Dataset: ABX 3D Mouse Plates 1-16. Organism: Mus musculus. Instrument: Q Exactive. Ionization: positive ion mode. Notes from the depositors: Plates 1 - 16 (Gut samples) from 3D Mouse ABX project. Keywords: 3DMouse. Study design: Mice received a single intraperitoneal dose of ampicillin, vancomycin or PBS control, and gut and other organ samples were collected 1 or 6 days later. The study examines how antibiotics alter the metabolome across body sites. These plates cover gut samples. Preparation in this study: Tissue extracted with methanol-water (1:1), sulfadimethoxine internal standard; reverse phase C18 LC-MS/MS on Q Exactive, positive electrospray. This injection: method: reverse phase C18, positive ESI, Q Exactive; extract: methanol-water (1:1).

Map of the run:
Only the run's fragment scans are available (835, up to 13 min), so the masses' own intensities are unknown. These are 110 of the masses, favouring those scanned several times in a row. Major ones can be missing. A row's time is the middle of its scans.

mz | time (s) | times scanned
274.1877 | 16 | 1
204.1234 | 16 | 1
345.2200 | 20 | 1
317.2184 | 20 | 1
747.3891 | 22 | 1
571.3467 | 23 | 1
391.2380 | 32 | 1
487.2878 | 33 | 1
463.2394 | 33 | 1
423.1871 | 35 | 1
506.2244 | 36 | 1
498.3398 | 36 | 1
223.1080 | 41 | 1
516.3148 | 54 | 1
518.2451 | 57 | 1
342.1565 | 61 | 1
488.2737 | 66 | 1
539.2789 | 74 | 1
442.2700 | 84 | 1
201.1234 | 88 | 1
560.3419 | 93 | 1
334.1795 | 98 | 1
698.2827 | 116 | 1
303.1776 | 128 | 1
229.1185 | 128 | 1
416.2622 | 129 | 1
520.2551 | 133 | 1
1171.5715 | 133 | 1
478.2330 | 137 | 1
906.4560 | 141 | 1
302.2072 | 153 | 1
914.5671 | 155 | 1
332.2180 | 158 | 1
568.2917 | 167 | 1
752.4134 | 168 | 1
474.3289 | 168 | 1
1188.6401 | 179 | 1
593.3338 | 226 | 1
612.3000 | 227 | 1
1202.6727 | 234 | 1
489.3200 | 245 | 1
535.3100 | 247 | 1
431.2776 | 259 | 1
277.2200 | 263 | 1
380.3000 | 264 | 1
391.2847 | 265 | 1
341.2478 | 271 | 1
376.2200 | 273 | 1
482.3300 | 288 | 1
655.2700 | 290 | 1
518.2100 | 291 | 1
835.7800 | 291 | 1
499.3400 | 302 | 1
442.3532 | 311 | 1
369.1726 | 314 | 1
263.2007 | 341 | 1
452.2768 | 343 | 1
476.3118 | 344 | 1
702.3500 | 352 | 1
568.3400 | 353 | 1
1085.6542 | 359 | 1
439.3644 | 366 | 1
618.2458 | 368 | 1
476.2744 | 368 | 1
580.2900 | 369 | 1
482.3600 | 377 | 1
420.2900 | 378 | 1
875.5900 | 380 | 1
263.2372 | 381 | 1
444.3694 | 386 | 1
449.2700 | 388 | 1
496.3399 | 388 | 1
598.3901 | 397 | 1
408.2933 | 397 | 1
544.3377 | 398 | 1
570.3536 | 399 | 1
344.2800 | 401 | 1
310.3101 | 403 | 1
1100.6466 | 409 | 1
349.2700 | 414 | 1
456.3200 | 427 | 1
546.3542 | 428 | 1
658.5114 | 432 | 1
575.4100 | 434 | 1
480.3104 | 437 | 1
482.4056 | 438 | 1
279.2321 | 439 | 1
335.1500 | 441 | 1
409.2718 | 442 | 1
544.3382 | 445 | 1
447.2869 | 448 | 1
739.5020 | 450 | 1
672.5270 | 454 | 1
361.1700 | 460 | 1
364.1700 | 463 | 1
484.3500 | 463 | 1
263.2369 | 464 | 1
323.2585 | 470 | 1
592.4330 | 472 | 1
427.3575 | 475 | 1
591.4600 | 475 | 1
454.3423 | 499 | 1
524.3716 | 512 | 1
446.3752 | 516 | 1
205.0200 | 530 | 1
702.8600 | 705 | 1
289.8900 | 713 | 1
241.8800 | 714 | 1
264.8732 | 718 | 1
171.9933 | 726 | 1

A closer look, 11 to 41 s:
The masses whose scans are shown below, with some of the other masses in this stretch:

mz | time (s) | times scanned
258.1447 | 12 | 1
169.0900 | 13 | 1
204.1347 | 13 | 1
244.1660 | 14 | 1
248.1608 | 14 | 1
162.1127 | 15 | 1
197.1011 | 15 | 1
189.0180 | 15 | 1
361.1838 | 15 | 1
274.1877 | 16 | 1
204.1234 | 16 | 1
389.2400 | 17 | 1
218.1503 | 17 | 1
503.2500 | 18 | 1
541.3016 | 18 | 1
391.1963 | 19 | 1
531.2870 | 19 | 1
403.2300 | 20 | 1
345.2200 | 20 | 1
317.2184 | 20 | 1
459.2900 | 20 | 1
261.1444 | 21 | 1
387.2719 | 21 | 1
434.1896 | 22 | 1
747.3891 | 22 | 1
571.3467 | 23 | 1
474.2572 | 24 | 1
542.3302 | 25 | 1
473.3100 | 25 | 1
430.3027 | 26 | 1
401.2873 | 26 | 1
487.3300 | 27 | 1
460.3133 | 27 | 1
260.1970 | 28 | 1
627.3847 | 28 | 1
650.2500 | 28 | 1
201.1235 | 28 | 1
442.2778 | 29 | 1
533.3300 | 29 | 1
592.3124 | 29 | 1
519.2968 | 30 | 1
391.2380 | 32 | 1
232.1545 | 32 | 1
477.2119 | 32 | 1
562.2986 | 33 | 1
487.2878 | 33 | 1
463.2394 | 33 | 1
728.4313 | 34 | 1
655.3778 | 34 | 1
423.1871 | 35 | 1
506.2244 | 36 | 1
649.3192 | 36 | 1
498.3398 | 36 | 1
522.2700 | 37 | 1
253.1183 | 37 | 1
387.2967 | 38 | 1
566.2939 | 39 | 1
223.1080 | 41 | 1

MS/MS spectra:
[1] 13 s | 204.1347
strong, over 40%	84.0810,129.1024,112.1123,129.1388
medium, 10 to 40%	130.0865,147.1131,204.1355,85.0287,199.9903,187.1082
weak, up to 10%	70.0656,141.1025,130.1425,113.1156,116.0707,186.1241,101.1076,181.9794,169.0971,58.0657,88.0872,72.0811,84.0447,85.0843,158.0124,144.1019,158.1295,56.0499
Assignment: The ion is C8H18N3O3+.
Assigned peaks: 204.1355: C8H18N3O3+ precursor; 187.1082: C8H15N2O3+ loss of NH3; 186.1241: C8H16N3O2+ loss of H2O; 169.0971: C8H13N2O2+ loss of H2O + NH3; 147.1131: C6H15N2O2+ loss of C2H3NO; 141.1025: C7H13N2O+ loss of CH5NO2; 130.0865: C6H12NO2+ loss of C2H6N2O; 129.1388: C7H17N2+ loss of CHNO3; 129.1024: C6H13N2O+ loss of C2H5NO2; 116.0707: C5H10NO2+ loss of C3H8N2O; 112.1123: C7H14N+ loss of CH4N2O3; 101.1076: C5H13N2+; 85.0287: C4H5O2+; 84.0810: C5H10N+; 70.0656: C4H8N+; 58.0657: C3H8N+

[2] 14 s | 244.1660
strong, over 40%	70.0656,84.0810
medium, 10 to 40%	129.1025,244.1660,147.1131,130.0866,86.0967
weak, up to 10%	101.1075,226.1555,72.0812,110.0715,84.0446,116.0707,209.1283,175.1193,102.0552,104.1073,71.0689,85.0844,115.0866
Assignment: Likely formula C11H21N3O3 ([M+H]+, ion C11H22N3O3+).
Assigned peaks: 244.1660: C11H22N3O3+ precursor; 226.1555: C11H20N3O2+ loss of H2O; 147.1131: C6H15N2O2+ loss of C5H7NO; 130.0866: C6H12NO2+; 129.1025: C6H13N2O+; 110.0715: C5H8N3+; 101.1075: C5H13N2+; 86.0967: C5H12N+; 84.0810: C5H10N+; 84.0446: C4H6NO+; 72.0812: C4H10N+; 70.0656: C4H8N+
Structure candidates for C11H21N3O3 [M+H]+, most likely first: Lysylproline, NCCCCC(N)C(=O)N1CCCC1C(=O)O 0.16; prolyllysine, NCCCCC(NC(=O)C1CCCN1)C(=O)O 0.14; other 0.70

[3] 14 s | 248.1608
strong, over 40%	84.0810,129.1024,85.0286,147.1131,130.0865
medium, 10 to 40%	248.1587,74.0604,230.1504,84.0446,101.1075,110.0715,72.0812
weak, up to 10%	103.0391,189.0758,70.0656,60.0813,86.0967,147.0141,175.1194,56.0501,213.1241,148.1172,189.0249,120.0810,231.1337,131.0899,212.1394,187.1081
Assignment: Likely formula C10H21N3O4 ([M+H]+, ion C10H22N3O4+).
Assigned peaks: 248.1587: C10H22N3O4+ precursor; 231.1337: C10H19N2O4+ loss of NH3; 230.1504: C10H20N3O3+ loss of H2O; 213.1241: C10H17N2O3+ loss of H2O + NH3; 147.1131: C6H15N2O2+; 130.0865: C6H12NO2+; 129.1024: C6H13N2O+; 120.0810: C8H10N+; 110.0715: C5H8N3+; 103.0391: C4H7O3+; 101.1075: C5H13N2+; 86.0967: C5H12N+; 85.0286: C4H5O2+; 84.0810: C5H10N+; 84.0446: C4H6NO+; 74.0604: C3H8NO+; 72.0812: C4H10N+; 70.0656: C4H8N+; 60.0813: C3H10N+; 56.0501: C3H6N+
Structure candidates for C10H21N3O4 [M+H]+, most likely first: Thr-Lys, CC(O)C(N)C(=O)NC(CCCCN)C(=O)O 0.39; Lysyl threonine, CC(O)C(NC(=O)C(N)CCCCN)C(=O)O 0.07; other 0.54

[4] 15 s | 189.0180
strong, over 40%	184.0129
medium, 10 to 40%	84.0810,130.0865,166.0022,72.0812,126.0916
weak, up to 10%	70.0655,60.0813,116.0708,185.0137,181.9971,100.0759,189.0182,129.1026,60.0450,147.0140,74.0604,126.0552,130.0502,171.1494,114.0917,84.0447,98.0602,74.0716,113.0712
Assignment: No formula scored well. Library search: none.

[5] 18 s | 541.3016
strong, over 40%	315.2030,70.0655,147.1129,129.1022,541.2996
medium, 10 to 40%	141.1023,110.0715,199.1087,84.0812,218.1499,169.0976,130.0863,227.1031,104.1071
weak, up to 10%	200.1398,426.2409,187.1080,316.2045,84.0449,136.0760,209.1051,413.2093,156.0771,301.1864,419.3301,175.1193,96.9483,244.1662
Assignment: Likely formula C24H40N6O8 ([M+H]+, ion C24H41N6O8+).
Assigned peaks: 541.2996: C24H41N6O8+ precursor; 315.2030: C14H27N4O4+; 227.1031: C10H15N2O4+; 218.1499: C9H20N3O3+; 200.1398: C9H18N3O2+; 199.1087: C9H15N2O3+; 187.1080: C8H15N2O3+; 169.0976: C8H13N2O2+; 147.1129: C6H15N2O2+; 141.1023: C7H13N2O+; 136.0760: C8H10NO+; 130.0863: C6H12NO2+; 129.1022: C6H13N2O+; 110.0715: C5H8N3+; 104.1071: C5H14NO+; 84.0812: C5H10N+; 84.0449: C4H6NO+; 70.0655: C4H8N+
Structure candidates for C24H40N6O8 [M+H]+, most likely first: CC(NC(=O)C1CCCN1C(=O)C(CCC(=O)O)NC(=O)C1CCCN1)C(=O)NC(CCCCN)C(=O)O (in silico) 0.22; other 0.78

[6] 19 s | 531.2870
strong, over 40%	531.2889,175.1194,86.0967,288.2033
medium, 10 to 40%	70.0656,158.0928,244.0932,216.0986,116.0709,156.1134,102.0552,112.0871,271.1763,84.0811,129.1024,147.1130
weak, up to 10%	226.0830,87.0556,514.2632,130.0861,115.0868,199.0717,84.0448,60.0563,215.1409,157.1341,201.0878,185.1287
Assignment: Likely formula C21H38N8O8 ([M+H]+, ion C21H39N8O8+). Likely class: Polypeptides.
Assigned peaks: 531.2889: C21H39N8O8+ precursor; 514.2632: C21H36N7O8+ loss of NH3; 288.2033: C12H26N5O3+; 271.1763: C12H23N4O3+; 244.0932: C9H14N3O5+; 199.0717: C8H11N2O4+; 185.1287: C9H17N2O2+; 175.1194: C6H15N4O2+; 158.0928: C6H12N3O2+; 157.1341: C8H17N2O+; 156.1134: C7H14N3O+; 147.1130: C6H15N2O2+; 130.0861: C6H12NO2+; 129.1024: C6H13N2O+; 116.0709: C5H10NO2+; 115.0868: C5H11N2O+; 112.0871: C5H10N3+; 102.0552: C4H8NO2+; 87.0556: C3H7N2O+; 86.0967: C5H12N+; 84.0811: C5H10N+; 84.0448: C4H6NO+; 70.0656: C4H8N+
Structure candidates for C21H38N8O8 [M+H]+, most likely first: CC(C)CC(NC(=O)C(CCC(=O)O)NC(=O)C(N)CC(N)=O)C(=O)NC(CCCNC(=N)N)C(=O)O (in silico) 0.15; CCC(C)C(NC(=O)C(CCC(=O)O)NC(=O)C(N)CC(N)=O)C(=O)NC(CCCNC(=N)N)C(=O)O (in silico) 0.05; other 0.80

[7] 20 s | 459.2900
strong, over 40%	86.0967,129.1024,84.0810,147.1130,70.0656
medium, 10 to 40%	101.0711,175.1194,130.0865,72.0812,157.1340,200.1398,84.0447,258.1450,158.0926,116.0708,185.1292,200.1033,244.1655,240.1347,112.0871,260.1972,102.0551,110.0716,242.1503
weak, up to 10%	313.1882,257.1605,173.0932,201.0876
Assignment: By mass alone: 158.0926 C6H12N3O2+, 157.1340 C8H17N2O+, 147.1130 C6H15N2O2+, 130.0865 C6H12NO2+, 129.1024 C6H13N2O+, 116.0708 C5H10NO2+, 112.0871 C5H10N3+, 110.0716 C5H8N3+, 102.0551 C4H8NO2+, 101.0711 C4H9N2O+, 86.0967 C5H12N+, 84.0810 C5H10N+, 84.0447 C4H6NO+, 72.0812 C4H10N+, 70.0656 C4H8N+. Commonly read as 86.0967 (leucine or isoleucine immonium), 84.0810 (lysine or pipecolate immonium), 84.0447 (glutamate or glutamine fragment), though other structures fit. No formula scored well. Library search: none.

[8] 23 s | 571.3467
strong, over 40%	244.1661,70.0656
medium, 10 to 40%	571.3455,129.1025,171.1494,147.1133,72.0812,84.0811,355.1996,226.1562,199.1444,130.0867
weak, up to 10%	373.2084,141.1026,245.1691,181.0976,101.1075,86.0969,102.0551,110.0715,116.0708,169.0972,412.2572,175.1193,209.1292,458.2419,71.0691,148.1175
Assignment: Likely formula C26H46N6O8 ([M+H]+, ion C26H47N6O8+).
Assigned peaks: 571.3455: C26H47N6O8+ precursor; 373.2084: C16H29N4O6+; 244.1661: C11H22N3O3+; 226.1562: C11H20N3O2+; 199.1444: C10H19N2O2+; 181.0976: C9H13N2O2+; 171.1494: C9H19N2O+; 147.1133: C6H15N2O2+; 141.1026: C7H13N2O+; 130.0867: C6H12NO2+; 129.1025: C6H13N2O+; 110.0715: C5H8N3+; 102.0551: C4H8NO2+; 101.1075: C5H13N2+; 86.0969: C5H12N+; 84.0811: C5H10N+; 72.0812: C4H10N+; 70.0656: C4H8N+
Structure candidates for C26H46N6O8 [M+H]+, most likely first: CC(C)C(N)C(=O)NC(C(=O)NC(CCC(=O)O)C(=O)N1CCCC1C(=O)NC(CCCCN)C(=O)O)C(C)C (in silico) 0.20; other 0.80

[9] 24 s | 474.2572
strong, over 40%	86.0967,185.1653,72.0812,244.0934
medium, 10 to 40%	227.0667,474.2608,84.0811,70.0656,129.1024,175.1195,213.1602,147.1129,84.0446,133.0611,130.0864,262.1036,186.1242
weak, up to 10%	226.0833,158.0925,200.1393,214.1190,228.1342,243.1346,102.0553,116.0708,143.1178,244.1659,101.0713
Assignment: Likely formula C20H35N5O8 ([M+H]+, ion C20H36N5O8+).
Assigned peaks: 474.2608: C20H36N5O8+ precursor; 262.1036: C9H16N3O6+; 244.1659: C11H22N3O3+; 244.0934: C9H14N3O5+; 243.1346: C11H19N2O4+; 228.1342: C10H18N3O3+; 227.0667: C9H11N2O5+; 226.0833: C9H12N3O4+; 214.1190: C9H16N3O3+; 213.1602: C11H21N2O2+; 200.1393: C9H18N3O2+; 186.1242: C8H16N3O2+; 185.1653: C10H21N2O+; 175.1195: C6H15N4O2+; 158.0925: C6H12N3O2+; 147.1129: C6H15N2O2+; 143.1178: C7H15N2O+; 133.0611: C4H9N2O3+; 130.0864: C6H12NO2+; 129.1024: C6H13N2O+; 116.0708: C5H10NO2+; 102.0553: C4H8NO2+; 101.0713: C4H9N2O+; 86.0967: C5H12N+; 84.0811: C5H10N+; 84.0446: C4H6NO+; 72.0812: C4H10N+; 70.0656: C4H8N+

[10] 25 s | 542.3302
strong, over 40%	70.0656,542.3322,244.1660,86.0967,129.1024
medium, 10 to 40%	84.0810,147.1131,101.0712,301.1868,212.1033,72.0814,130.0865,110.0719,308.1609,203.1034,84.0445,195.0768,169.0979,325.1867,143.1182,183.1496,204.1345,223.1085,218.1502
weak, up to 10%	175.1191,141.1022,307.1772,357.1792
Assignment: Likely formula C24H43N7O7 ([M+H]+, ion C24H44N7O7+).
Assigned peaks: 542.3322: C24H44N7O7+ precursor; 325.1867: C15H25N4O4+; 308.1609: C15H22N3O4+; 307.1772: C15H23N4O3+; 301.1868: C13H25N4O4+; 244.1660: C11H22N3O3+; 223.1085: C11H15N2O3+; 218.1502: C9H20N3O3+; 212.1033: C9H14N3O3+; 204.1345: C8H18N3O3+; 195.0768: C9H11N2O3+; 183.1496: C10H19N2O+; 175.1191: C6H15N4O2+; 169.0979: C8H13N2O2+; 147.1131: C6H15N2O2+; 143.1182: C7H15N2O+; 141.1022: C7H13N2O+; 130.0865: C6H12NO2+; 129.1024: C6H13N2O+; 110.0719: C5H8N3+; 101.0712: C4H9N2O+; 86.0967: C5H12N+; 84.0810: C5H10N+; 84.0445: C4H6NO+; 72.0814: C4H10N+; 70.0656: C4H8N+
Structure candidates for C24H43N7O7 [M+H]+, most likely first: CC(C)CC(NC(=O)C1CCCN1C(=O)C(N)CC(N)=O)C(=O)NC(C)C(=O)NC(CCCCN)C(=O)O (in silico) 0.15; other 0.85

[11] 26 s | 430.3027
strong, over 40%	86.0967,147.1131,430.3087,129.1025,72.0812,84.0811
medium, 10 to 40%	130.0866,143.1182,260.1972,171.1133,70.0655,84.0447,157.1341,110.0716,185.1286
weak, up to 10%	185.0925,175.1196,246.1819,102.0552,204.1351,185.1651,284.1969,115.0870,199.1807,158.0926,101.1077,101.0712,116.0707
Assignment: Level 3: related to the [M+H]+ ion of isoleucylisoleucyllysine, CCC(C)C(N)C(=O)NC(C(=O)NC(CCCCN)C(=O)O)C(C)CC, with +C2H3NO (+57.0215 Da). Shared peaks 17, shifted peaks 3. Ion C20H40N5O5+, neutral C20H39N5O5. The scaffold is a hypothesis.
Assigned peaks: 284.1969: C14H26N3O3+; 260.1972: C12H26N3O3+; 204.1351: C8H18N3O3+; 199.1807: C11H23N2O+; 185.0925: C8H13N2O3+; 147.1131: C6H15N2O2+; 143.1182: C7H15N2O+; 130.0866: C6H12NO2+; 129.1025: C6H13N2O+; 116.0707: C5H10NO2+; 110.0716: C5H8N3+; 102.0552: C4H8NO2+; 101.1077: C5H13N2+; 86.0967: C5H12N+; 84.0811: C5H10N+; 84.0447: C4H6NO+; 72.0812: C4H10N+; 70.0655: C4H8N+

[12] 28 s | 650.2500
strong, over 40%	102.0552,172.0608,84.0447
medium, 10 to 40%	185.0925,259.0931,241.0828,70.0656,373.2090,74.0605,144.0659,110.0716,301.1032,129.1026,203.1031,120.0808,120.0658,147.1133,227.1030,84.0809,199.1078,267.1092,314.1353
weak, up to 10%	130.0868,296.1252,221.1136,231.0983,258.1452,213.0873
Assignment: Likely formula C25H39N5O15 ([M+H]+, ion C25H40N5O15+).
Assigned peaks: 314.1353: C13H20N3O6+; 301.1032: C12H17N2O7+; 296.1252: C13H18N3O5+; 267.1092: C11H15N4O4+; 259.0931: C10H15N2O6+; 258.1452: C11H20N3O4+; 241.0828: C10H13N2O5+; 231.0983: C9H15N2O5+; 227.1030: C10H15N2O4+; 221.1136: C8H17N2O5+; 213.0873: C9H13N2O4+; 203.1031: C8H15N2O4+; 199.1078: C9H15N2O3+; 185.0925: C8H13N2O3+; 172.0608: C7H10NO4+; 147.1133: C6H15N2O2+; 144.0659: C6H10NO3+; 130.0868: C6H12NO2+; 129.1026: C6H13N2O+; 120.0808: C8H10N+; 120.0658: C4H10NO3+; 110.0716: C5H8N3+; 102.0552: C4H8NO2+; 84.0809: C5H10N+; 84.0447: C4H6NO+; 74.0605: C3H8NO+; 70.0656: C4H8N+
Structure candidates for C25H39N5O15 [M+H]+, most likely first: CC(=O)NC(CCC(=O)O)C(=O)NC(CCC(=O)O)C(=O)NC(CCC(=O)O)C(=O)NC(C(=O)NC(C(=O)O)C(C)O)C(C)O (in silico) 0.19; other 0.81

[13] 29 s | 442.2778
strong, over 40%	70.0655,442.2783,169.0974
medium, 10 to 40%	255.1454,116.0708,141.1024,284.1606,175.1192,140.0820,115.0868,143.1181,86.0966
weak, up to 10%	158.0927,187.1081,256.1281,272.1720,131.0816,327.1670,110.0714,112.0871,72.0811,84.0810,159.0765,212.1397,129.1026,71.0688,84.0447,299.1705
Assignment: Likely formula C19H35N7O5 ([M+H]+, ion C19H36N7O5+).
Assigned peaks: 442.2783: C19H36N7O5+ precursor; 327.1670: C14H23N4O5+; 284.1606: C13H22N3O4+; 272.1720: C11H22N5O3+; 255.1454: C11H19N4O3+; 212.1397: C10H18N3O2+; 187.1081: C8H15N2O3+; 175.1192: C6H15N4O2+; 169.0974: C8H13N2O2+; 159.0765: C6H11N2O3+; 158.0927: C6H12N3O2+; 143.1181: C7H15N2O+; 141.1024: C7H13N2O+; 140.0820: C6H10N3O+; 131.0816: C5H11N2O2+; 116.0708: C5H10NO2+; 115.0868: C5H11N2O+; 112.0871: C5H10N3+; 110.0714: C5H8N3+; 86.0966: C5H12N+; 84.0810: C5H10N+; 72.0811: C4H10N+; 70.0655: C4H8N+

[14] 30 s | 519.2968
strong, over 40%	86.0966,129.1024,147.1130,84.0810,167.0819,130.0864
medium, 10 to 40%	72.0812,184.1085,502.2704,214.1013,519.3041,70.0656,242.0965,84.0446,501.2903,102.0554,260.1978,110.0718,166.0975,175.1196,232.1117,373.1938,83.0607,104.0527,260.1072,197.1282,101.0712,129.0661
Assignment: Neutral losses: NH3 to 502.2704. Candidate ion formulas, none certain: C30H39N4O4+, score 0.68. The first would be C30H38N4O4 as [M+H]+. Under C30H39N4O4+: assigned product ions: 502.2704 C30H36N3O4+, 260.1978 C12H26N3O3+, 260.1072 C18H14NO+, 242.0965 C18H12N+, 232.1117 C17H14N+, 197.1282 C10H17N2O2+, 184.1085 C8H14N3O2+, 175.1196 C6H15N4O2+, 167.0819 C8H11N2O2+, 166.0975 C8H12N3O+, 147.1130 C6H15N2O2+, 130.0864 C6H12NO2+, 129.1024 C6H13N2O+, 129.0661 C5H9N2O2+, 110.0718 C5H8N3+, 102.0554 C4H8NO2+, 101.0712 C4H9N2O+, 86.0966 C5H12N+, 84.0810 C5H10N+, 84.0446 C4H6NO+, 83.0607 C4H7N2+, 72.0812 C4H10N+, 70.0656 C4H8N+. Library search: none.

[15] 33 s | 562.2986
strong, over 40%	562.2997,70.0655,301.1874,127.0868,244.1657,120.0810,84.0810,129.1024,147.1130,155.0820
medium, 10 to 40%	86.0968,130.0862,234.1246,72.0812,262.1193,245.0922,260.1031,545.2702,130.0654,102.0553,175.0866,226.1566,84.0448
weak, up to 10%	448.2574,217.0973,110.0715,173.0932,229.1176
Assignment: Likely formula C26H39N7O7 ([M+H]+, ion C26H40N7O7+). Likely class: Polypeptides.
Assigned peaks: 562.2997: C26H40N7O7+ precursor; 448.2574: C22H34N5O5+; 301.1874: C13H25N4O4+; 262.1193: C13H16N3O3+; 260.1031: C13H14N3O3+; 245.0922: C13H13N2O3+; 244.1657: C11H22N3O3+; 234.1246: C12H16N3O2+; 217.0973: C12H13N2O2+; 175.0866: C10H11N2O+; 173.0932: C7H13N2O3+; 155.0820: C7H11N2O2+; 147.1130: C6H15N2O2+; 130.0862: C6H12NO2+; 130.0654: C9H8N+; 129.1024: C6H13N2O+; 127.0868: C6H11N2O+; 120.0810: C8H10N+; 110.0715: C5H8N3+; 102.0553: C4H8NO2+; 86.0968: C5H12N+; 84.0810: C5H10N+; 84.0448: C4H6NO+; 72.0812: C4H10N+; 70.0655: C4H8N+
Structure candidates for C26H39N7O7 [M+H]+, most likely first: NCCCCC(NC(=O)C1CCCN1C(=O)CNC(=O)C(Cc1ccccc1)NC(=O)C(N)CC(N)=O)C(=O)O (in silico) 0.23; other 0.77

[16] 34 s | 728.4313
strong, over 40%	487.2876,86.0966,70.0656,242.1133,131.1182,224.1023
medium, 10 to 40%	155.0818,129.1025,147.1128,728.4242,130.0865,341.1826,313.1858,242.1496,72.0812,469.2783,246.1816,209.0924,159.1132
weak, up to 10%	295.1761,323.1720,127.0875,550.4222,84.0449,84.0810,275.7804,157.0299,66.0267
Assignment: By mass alone: 159.1132 C7H15N2O2+, 155.0818 C7H11N2O2+, 147.1128 C6H15N2O2+, 131.1182 C6H15N2O+, 130.0865 C6H12NO2+, 129.1025 C6H13N2O+, 127.0875 C6H11N2O+, 86.0966 C5H12N+, 84.0810 C5H10N+, 84.0449 C4H6NO+, 72.0812 C4H10N+, 70.0656 C4H8N+. Commonly read as 86.0966 (leucine or isoleucine immonium), 70.0656 (proline immonium), though other structures fit. No formula scored well. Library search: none.

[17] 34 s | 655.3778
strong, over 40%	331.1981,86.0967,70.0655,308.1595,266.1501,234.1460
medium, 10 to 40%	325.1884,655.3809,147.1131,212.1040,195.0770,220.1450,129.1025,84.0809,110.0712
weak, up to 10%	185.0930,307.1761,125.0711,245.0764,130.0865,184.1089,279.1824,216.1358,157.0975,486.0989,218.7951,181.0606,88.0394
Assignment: Likely formula C29H50N8O9 ([M+H]+, ion C29H51N8O9+).
Assigned peaks: 655.3809: C29H51N8O9+ precursor; 279.1824: C14H23N4O2+; 266.1501: C13H20N3O3+; 245.0764: C9H13N2O6+; 220.1450: C12H18N3O+; 212.1040: C9H14N3O3+; 195.0770: C9H11N2O3+; 185.0930: C8H13N2O3+; 184.1089: C8H14N3O2+; 181.0606: C8H9N2O3+; 157.0975: C7H13N2O2+; 147.1131: C6H15N2O2+; 130.0865: C6H12NO2+; 129.1025: C6H13N2O+; 125.0711: C6H9N2O+; 110.0712: C5H8N3+; 88.0394: C3H6NO2+; 86.0967: C5H12N+; 84.0809: C5H10N+; 70.0655: C4H8N+

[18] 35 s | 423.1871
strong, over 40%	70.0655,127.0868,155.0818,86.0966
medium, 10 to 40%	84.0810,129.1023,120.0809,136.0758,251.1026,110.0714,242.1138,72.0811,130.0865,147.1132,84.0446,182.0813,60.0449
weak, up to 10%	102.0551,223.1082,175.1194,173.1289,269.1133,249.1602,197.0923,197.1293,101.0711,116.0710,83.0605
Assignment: Likely formula C19H26N4O7 ([M+H]+, ion C19H27N4O7+). Likely class: Polypeptides.
Assigned peaks: 269.1133: C12H17N2O5+; 251.1026: C12H15N2O4+; 249.1602: C14H21N2O2+; 242.1138: C10H16N3O4+; 223.1082: C11H15N2O3+; 197.1293: C10H17N2O2+; 197.0923: C9H13N2O3+; 182.0813: C9H12NO3+; 175.1194: C6H15N4O2+; 173.1289: C8H17N2O2+; 155.0818: C7H11N2O2+; 147.1132: C6H15N2O2+; 136.0758: C8H10NO+; 130.0865: C6H12NO2+; 129.1023: C6H13N2O+; 127.0868: C6H11N2O+; 120.0809: C8H10N+; 110.0714: C5H8N3+; 102.0551: C4H8NO2+; 86.0966: C5H12N+; 84.0810: C5H10N+; 84.0446: C4H6NO+; 72.0811: C4H10N+; 70.0655: C4H8N+; 60.0449: C2H6NO+
Structure candidates for C19H26N4O7 [M+H]+, most likely first: NCC(=O)N1CCCC1C(=O)NC(CO)C(=O)NC(Cc1ccc(O)cc1)C(=O)O (in silico) 0.13; NCC(=O)N1CCCC1C(=O)NC(Cc1ccc(O)cc1)C(=O)NC(CO)C(=O)O (in silico) 0.03; O=C(CNC(=O)C1CCCN1)NC(CO)C(=O)NC(Cc1ccc(O)cc1)C(=O)O (in silico) 0.03; other 0.81

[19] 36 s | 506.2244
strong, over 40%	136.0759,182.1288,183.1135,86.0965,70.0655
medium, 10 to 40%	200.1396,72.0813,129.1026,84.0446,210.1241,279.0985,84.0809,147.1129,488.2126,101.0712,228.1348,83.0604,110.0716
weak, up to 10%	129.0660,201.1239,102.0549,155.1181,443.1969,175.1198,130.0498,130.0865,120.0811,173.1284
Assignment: By mass alone: 155.1181 C8H15N2O+, 147.1129 C6H15N2O2+, 136.0759 C8H10NO+, 130.0865 C6H12NO2+, 130.0498 C5H8NO3+, 129.1026 C6H13N2O+, 129.0660 C5H9N2O2+, 110.0716 C5H8N3+, 102.0549 C4H8NO2+, 101.0712 C4H9N2O+, 86.0965 C5H12N+, 84.0809 C5H10N+, 84.0446 C4H6NO+, 83.0604 C4H7N2+, 72.0813 C4H10N+, 70.0655 C4H8N+. Commonly read as 136.0759 (tyrosine immonium), 86.0965 (leucine or isoleucine immonium), 84.0809 (lysine or pipecolate immonium), though other structures fit. Candidate ion formulas, none certain: C23H32N5O8+, score 0.23. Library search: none.

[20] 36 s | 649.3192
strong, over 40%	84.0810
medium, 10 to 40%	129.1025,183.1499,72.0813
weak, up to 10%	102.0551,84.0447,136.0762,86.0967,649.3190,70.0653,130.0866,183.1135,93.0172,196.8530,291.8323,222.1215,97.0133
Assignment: By mass alone: 136.0762 C8H10NO+, 130.0866 C6H12NO2+, 129.1025 C6H13N2O+, 102.0551 C4H8NO2+, 86.0967 C5H12N+, 84.0810 C5H10N+, 84.0447 C4H6NO+, 72.0813 C4H10N+, 70.0653 C4H8N+. Commonly read as 84.0810 (lysine or pipecolate immonium), though other structures fit. Candidate ion formulas, none certain: C29H49N2O14+, score 0.39. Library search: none.

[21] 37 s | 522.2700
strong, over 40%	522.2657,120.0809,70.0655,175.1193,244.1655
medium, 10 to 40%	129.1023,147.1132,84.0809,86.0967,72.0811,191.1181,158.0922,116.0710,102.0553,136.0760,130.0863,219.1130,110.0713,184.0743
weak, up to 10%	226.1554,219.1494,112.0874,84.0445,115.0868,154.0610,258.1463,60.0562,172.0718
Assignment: By mass alone: 172.0718 C6H10N3O3+, 158.0922 C6H12N3O2+, 154.0610 C6H8N3O2+, 147.1132 C6H15N2O2+, 136.0760 C8H10NO+, 130.0863 C6H12NO2+, 129.1023 C6H13N2O+, 120.0809 C8H10N+, 116.0710 C5H10NO2+, 115.0868 C5H11N2O+, 110.0713 C5H8N3+, 102.0553 C4H8NO2+, 86.0967 C5H12N+, 84.0809 C5H10N+, 84.0445 C4H6NO+, 72.0811 C4H10N+, 70.0655 C4H8N+. Commonly read as 136.0760 (tyrosine immonium), 120.0809 (phenylalanine immonium), 84.0809 (lysine or pipecolate immonium), though other structures fit. No formula scored well. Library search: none.

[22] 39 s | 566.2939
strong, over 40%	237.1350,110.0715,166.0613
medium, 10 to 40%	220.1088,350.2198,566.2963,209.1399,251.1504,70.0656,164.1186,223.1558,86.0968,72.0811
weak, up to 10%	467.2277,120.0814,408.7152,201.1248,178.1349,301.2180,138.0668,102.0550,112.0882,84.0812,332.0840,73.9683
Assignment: Tentative composition C25H40N7O8+. This scan alone may not settle the call.
Assigned peaks: 566.2963: C25H40N7O8+ precursor; 350.2198: C17H28N5O3+; 301.2180: C20H29O2+; 237.1350: C11H17N4O2+; 223.1558: C11H19N4O+; 220.1088: C11H14N3O2+; 209.1399: C10H17N4O+; 178.1349: C10H16N3+; 166.0613: C7H8N3O2+; 164.1186: C9H14N3+; 138.0668: C6H8N3O+; 120.0814: C8H10N+; 110.0715: C5H8N3+; 102.0550: C4H8NO2+; 86.0968: C5H12N+; 84.0812: C5H10N+; 72.0811: C4H10N+; 70.0656: C4H8N+

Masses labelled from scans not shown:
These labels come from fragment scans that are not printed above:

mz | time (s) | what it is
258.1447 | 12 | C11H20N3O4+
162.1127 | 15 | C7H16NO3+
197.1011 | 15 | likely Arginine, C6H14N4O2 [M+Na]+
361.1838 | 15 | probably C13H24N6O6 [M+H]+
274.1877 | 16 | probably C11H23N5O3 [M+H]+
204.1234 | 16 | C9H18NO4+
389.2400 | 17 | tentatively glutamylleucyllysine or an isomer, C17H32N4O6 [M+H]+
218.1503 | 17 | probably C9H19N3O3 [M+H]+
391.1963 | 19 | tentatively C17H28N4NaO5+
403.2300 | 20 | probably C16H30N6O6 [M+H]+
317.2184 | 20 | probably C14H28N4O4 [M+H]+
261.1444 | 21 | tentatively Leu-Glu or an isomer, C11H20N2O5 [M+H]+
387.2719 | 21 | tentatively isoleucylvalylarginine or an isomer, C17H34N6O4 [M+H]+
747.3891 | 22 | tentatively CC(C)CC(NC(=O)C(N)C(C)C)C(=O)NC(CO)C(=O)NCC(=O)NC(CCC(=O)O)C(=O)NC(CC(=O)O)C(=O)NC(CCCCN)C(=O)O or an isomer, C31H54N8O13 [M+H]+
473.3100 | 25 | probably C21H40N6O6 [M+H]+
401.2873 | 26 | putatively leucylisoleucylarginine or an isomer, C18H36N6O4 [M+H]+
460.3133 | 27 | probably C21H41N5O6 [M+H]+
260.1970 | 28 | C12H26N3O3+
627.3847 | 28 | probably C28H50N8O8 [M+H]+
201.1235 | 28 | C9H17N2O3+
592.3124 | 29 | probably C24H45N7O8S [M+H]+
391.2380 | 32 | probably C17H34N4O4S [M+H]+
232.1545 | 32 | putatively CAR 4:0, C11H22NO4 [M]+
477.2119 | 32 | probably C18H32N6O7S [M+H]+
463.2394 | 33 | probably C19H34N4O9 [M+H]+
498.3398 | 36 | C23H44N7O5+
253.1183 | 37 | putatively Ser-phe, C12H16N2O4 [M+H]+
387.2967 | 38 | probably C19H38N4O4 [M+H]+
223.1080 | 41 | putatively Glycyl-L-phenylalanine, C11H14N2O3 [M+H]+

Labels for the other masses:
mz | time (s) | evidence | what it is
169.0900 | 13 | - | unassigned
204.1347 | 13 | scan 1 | C8H18N3O3+
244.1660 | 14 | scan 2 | probably C11H21N3O3 [M+H]+
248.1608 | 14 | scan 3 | probably C10H21N3O4 [M+H]+
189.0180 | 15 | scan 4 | unassigned
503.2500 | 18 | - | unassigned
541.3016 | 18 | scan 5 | probably C24H40N6O8 [M+H]+
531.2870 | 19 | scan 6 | probably C21H38N8O8 [M+H]+
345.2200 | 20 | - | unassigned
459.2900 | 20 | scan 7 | unassigned
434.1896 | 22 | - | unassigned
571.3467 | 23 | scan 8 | probably C26H46N6O8 [M+H]+
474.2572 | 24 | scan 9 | probably C20H35N5O8 [M+H]+
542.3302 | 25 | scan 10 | probably C24H43N7O7 [M+H]+
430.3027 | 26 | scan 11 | probably C20H39N5O5 [M+H]+
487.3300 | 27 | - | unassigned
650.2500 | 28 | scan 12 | probably C25H39N5O15 [M+H]+
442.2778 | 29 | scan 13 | probably C19H35N7O5 [M+H]+
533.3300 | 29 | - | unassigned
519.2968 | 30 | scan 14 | unassigned
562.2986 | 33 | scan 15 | probably C26H39N7O7 [M+H]+
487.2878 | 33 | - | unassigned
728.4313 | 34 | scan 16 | unassigned
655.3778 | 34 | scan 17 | probably C29H50N8O9 [M+H]+
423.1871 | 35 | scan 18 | probably C19H26N4O7 [M+H]+
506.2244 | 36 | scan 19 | unassigned
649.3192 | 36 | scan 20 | unassigned
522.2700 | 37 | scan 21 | unassigned
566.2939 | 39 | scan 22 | tentatively C25H40N7O8+